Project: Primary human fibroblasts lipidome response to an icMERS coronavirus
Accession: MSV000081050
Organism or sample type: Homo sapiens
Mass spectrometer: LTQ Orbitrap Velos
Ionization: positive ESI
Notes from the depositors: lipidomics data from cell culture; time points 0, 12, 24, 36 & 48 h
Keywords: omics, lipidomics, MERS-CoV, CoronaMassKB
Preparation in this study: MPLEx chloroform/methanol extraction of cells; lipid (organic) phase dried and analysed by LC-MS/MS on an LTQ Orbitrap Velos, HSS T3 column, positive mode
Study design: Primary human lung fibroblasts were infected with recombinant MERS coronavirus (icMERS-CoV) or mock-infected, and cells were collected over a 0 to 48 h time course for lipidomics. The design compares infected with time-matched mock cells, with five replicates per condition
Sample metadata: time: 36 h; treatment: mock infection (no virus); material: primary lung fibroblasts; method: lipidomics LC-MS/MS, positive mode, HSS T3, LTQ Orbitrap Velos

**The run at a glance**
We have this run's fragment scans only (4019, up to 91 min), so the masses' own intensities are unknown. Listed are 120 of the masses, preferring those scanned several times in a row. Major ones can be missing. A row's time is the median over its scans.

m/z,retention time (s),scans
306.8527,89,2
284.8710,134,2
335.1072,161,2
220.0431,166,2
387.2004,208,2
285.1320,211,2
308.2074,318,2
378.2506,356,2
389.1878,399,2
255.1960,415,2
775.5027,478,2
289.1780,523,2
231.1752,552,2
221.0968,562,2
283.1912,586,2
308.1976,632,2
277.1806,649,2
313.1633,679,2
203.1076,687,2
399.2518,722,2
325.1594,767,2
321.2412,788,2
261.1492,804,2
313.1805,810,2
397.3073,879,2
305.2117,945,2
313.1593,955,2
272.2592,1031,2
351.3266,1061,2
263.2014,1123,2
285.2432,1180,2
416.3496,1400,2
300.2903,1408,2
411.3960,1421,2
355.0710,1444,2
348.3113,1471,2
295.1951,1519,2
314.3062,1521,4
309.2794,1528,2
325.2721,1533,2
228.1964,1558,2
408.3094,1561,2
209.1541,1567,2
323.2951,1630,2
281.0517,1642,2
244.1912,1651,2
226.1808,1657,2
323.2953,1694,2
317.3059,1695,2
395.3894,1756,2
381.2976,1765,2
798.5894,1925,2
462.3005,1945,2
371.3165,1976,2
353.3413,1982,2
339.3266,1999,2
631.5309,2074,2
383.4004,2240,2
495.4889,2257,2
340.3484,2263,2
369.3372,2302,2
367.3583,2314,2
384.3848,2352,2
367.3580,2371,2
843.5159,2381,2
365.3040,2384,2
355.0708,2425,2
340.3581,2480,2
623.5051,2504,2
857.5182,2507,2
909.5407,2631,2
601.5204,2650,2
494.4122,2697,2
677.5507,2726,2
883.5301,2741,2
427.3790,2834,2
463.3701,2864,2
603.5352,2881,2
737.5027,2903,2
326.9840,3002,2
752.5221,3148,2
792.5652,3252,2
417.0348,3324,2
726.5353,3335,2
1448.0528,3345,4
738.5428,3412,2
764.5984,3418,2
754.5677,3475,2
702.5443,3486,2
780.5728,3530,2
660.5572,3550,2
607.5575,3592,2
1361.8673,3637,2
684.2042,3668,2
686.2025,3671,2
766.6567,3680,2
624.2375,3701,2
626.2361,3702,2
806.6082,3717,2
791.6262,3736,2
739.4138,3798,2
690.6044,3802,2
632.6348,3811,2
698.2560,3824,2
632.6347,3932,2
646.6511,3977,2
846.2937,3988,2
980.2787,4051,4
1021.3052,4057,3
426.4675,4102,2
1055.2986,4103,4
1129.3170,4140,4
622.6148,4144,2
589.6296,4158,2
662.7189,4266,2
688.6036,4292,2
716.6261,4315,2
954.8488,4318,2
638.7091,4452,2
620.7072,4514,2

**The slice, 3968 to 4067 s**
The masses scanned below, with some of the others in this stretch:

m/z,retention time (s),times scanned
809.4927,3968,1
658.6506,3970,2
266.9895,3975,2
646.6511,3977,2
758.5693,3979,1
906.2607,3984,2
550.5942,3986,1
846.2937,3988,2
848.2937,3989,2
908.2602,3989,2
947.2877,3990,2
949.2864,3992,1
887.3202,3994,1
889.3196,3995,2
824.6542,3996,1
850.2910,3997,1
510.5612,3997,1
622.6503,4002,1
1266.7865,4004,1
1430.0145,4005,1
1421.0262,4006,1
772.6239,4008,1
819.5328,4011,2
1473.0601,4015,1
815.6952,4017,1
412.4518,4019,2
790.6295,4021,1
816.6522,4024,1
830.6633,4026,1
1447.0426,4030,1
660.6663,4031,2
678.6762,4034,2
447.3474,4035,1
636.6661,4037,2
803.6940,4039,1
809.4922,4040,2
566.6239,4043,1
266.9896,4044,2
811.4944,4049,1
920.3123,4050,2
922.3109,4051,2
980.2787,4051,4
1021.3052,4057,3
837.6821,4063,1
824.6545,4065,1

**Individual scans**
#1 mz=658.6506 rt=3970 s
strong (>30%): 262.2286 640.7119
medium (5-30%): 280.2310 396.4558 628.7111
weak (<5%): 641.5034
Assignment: The ion is C44H84NO2+. This scan alone may not settle the call. Some main peaks are unassigned, so the spectrum may be mixed.

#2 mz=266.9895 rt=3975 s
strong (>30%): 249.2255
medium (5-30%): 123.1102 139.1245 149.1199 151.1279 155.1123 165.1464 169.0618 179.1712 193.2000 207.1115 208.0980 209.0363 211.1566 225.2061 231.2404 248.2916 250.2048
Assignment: Likely inorganic or metal-containing ion. This scan alone may not settle the call. Estimated probability 0.78.

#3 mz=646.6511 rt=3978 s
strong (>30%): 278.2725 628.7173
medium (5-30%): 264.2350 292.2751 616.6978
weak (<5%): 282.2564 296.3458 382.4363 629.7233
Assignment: The ion is C43H84NO2+. This scan alone may not settle the call. Some main peaks are unassigned, so the spectrum may be mixed.

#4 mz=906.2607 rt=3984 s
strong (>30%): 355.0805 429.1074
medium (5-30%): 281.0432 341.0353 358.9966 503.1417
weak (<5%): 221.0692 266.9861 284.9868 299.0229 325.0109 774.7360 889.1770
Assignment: Likely siloxane background ion. This scan alone may not settle the call. Estimated probability 0.93.

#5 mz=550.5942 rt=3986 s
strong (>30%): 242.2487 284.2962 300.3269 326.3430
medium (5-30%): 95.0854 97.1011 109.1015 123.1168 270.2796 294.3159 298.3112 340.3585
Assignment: Best ion formula, uncertain: C37H76NO+. Estimated probability 0.57.
Peaks: 95.0854: C7H11+; 97.1011: C7H13+; 109.1015: C8H13+; 123.1168: C9H15+; 242.2487: C15H32NO+; 270.2796: C17H36NO+; 284.2962: C18H38NO+; 294.3159: C20H40N+; 298.3112: C19H40NO+; 300.3269: C19H42NO+; 326.3430: C21H44NO+; 340.3585: C22H46NO+
Possible structures for C37H75NO [M+H]+ (probability): N-octadecylnonadecanamide, CCCCCCCCCCCCCCCCCCNC(=O)CCCCCCCCCCCCCCCCCC, p=0.10; CCCCCCCCCCCCCCCCCCCCCCNC(=O)CCCCCCCCCCCCCC (in silico), p=0.04; N-heptadecylicosanamide, CCCCCCCCCCCCCCCCCCCC(=O)NCCCCCCCCCCCCCCCCC, p=0.03; CCCCCCCCCCCCCCCCCCCNC(=O)CCCCCCCCCCCCCCCCC (in silico), p=0.03; none of these, p=0.80

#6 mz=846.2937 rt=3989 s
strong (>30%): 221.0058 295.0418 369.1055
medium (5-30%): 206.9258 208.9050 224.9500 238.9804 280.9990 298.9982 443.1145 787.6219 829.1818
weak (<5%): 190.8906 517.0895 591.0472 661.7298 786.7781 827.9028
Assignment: Likely siloxane background ion. This scan alone may not settle the call. Estimated probability 0.93.

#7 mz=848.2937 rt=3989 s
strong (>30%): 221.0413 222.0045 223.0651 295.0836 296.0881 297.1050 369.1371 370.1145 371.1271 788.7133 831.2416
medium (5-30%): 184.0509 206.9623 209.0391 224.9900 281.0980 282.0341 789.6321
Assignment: Likely siloxane background ion. This scan alone may not settle the call. Estimated probability 0.93.

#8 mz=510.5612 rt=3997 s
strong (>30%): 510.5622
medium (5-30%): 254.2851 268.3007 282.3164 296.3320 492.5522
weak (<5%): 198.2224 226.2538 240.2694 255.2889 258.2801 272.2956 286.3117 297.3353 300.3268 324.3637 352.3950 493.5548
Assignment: Likely formula C34H71NO ([M+H]+, ion C34H72NO+). Estimated probability 0.96.
Peaks: 198.2224: C13H28N+; 254.2851: C17H36N+; 258.2801: C16H36NO+; 268.3007: C18H38N+; 282.3164: C19H40N+; 296.3320: C20H42N+; 300.3268: C19H42NO+; 352.3950: C24H50N+; 492.5522: C34H70N+; 510.5622: C34H72NO+ precursor

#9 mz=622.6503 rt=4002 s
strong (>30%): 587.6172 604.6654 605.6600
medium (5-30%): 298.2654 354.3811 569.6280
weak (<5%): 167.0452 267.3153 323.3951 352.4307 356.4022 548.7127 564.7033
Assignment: The ion is C41H84NO2+. This scan alone may not settle the call.

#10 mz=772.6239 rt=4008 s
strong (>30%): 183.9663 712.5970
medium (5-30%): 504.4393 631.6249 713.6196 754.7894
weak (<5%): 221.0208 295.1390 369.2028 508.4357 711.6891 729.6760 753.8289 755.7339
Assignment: Best ion formula, uncertain: C44H87NO7P+. This scan alone may not settle the call. Some main peaks are unassigned, so the spectrum may be mixed.

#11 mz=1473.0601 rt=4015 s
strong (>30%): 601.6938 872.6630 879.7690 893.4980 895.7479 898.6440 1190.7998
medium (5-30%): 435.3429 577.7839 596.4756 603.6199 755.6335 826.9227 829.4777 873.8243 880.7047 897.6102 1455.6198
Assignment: Best ion formula, uncertain: C81H152NO17P2+. This scan alone may not settle the call. Some main peaks are unassigned, so the spectrum may be mixed.

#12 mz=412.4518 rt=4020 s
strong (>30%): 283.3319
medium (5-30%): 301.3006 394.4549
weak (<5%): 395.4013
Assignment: The ion is C27H58NO+. This scan alone may not settle the call. Some main peaks are unassigned, so the spectrum may be mixed.

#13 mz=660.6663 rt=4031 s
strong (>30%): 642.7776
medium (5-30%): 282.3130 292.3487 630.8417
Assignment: The ion is C44H86NO2+. This scan alone may not settle the call. Some main peaks are unassigned, so the spectrum may be mixed.

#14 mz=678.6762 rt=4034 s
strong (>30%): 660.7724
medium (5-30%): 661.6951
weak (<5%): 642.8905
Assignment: Likely inorganic or metal-containing ion. Estimated probability 0.65.

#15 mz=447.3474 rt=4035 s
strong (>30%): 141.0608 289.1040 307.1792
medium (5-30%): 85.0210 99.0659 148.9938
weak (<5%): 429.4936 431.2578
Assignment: Best ion formula, uncertain: C28H47O4+. This scan alone may not settle the call. Some main peaks are unassigned, so the spectrum may be mixed.

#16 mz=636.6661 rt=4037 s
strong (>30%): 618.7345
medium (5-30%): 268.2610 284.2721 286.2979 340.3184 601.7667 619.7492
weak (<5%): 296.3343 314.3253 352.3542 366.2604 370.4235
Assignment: The ion is C42H86NO2+. This scan alone may not settle the call. Some main peaks are unassigned, so the spectrum may be mixed.

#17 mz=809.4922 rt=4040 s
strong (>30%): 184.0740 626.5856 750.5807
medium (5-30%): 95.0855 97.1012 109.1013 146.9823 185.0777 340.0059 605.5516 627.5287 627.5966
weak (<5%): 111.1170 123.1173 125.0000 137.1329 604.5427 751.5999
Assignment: Low-mass fragments fit 109.1013 C8H13+, 97.1012 C7H13+, 95.0855 C7H11+.

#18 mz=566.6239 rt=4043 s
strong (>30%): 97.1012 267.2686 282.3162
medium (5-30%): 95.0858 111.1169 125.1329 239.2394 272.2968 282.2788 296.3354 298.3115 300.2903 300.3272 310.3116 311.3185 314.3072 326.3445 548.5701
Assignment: Best ion formula, uncertain: C38H80NO+. This scan alone may not settle the call. Estimated probability 0.70.
Peaks: 95.0858: C7H11+; 97.1012: C7H13+; 111.1169: C8H15+; 125.1329: C9H17+; 267.2686: C18H35O+; 282.3162: C19H40N+; 298.3115: C19H40NO+; 300.3272: C19H42NO+

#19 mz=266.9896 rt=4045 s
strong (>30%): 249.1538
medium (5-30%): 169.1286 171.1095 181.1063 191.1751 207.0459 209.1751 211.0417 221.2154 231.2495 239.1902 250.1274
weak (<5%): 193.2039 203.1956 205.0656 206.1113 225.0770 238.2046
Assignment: Likely inorganic or metal-containing ion. This scan alone may not settle the call. Estimated probability 0.78.

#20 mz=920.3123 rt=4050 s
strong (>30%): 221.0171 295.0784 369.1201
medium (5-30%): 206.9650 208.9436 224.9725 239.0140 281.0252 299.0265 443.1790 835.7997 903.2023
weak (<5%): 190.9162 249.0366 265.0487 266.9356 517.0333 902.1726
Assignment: Likely siloxane background ion. This scan alone may not settle the call. Estimated probability 0.93.

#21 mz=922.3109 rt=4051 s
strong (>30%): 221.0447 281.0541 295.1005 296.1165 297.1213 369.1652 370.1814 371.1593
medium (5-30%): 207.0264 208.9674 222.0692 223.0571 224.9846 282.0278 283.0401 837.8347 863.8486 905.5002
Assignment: Likely siloxane background ion. This scan alone may not settle the call. Estimated probability 0.93.

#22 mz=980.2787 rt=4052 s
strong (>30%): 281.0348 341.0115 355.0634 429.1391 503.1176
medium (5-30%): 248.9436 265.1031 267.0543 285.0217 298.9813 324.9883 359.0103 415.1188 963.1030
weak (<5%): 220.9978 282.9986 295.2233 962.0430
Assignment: Likely siloxane background ion. This scan alone may not settle the call. Estimated probability 0.93.

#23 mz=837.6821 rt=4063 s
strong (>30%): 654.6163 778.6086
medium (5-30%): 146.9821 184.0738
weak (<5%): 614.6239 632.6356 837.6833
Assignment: Probably SM 42:1;O2, C47H95N2O6P, as [M+Na]+. Estimated probability 0.83.
Peaks: 146.9821: C2H5NaO4P+; 654.6163: C42H81NNaO2+; 778.6086: C44H86NNaO6P+; 837.6833: C47H95N2NaO6P+ precursor

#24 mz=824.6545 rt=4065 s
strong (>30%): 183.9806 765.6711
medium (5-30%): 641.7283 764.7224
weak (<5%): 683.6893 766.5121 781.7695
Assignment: Best ion formula, uncertain: C48H91NO7P+. This scan alone may not settle the call. Some main peaks are unassigned, so the spectrum may be mixed.

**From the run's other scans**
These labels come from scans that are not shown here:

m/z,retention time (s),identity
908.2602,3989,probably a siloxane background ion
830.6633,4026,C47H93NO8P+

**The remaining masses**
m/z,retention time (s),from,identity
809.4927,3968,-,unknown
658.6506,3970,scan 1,probably C44H84NO2+ (the spectrum may be mixed)
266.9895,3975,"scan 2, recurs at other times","probably an inorganic or metal-containing ion (perhaps background, or a peak's tail)"
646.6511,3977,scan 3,probably C43H84NO2+ (the spectrum may be mixed)
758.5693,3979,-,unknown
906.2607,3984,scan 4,probably a siloxane background ion
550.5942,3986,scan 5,tentatively C37H76NO+
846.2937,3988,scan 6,probably a siloxane background ion
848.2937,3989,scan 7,probably a siloxane background ion
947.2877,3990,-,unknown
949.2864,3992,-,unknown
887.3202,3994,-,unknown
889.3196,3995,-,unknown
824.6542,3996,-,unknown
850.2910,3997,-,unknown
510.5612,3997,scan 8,probably C34H71NO [M+H]+
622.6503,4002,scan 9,probably C41H84NO2+
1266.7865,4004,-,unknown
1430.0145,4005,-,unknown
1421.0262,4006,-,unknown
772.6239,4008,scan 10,tentatively C44H87NO7P+ (the spectrum may be mixed)
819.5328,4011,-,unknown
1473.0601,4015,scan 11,tentatively C81H152NO17P2+ (the spectrum may be mixed)
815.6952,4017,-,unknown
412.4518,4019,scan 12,probably C27H58NO+ (the spectrum may be mixed)
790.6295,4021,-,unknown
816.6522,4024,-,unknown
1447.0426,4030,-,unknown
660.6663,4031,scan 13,probably C44H86NO2+ (the spectrum may be mixed)
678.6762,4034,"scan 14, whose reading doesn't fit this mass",unknown
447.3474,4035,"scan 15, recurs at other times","tentatively C28H47O4+ (the spectrum may be mixed) (perhaps background, or a peak's tail)"
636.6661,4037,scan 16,probably C42H86NO2+ (the spectrum may be mixed)
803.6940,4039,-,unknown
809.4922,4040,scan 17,unknown
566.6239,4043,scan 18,tentatively C38H80NO+
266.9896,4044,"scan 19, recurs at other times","probably an inorganic or metal-containing ion (perhaps background, or a peak's tail)"
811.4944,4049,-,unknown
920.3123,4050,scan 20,probably a siloxane background ion
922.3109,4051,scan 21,probably a siloxane background ion
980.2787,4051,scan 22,probably a siloxane background ion
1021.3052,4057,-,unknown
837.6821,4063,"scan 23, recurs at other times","likely SM 42:1;O2, C47H95N2O6P [M+Na]+ (perhaps background, or a peak's tail)"
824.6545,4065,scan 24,tentatively C48H91NO7P+ (the spectrum may be mixed)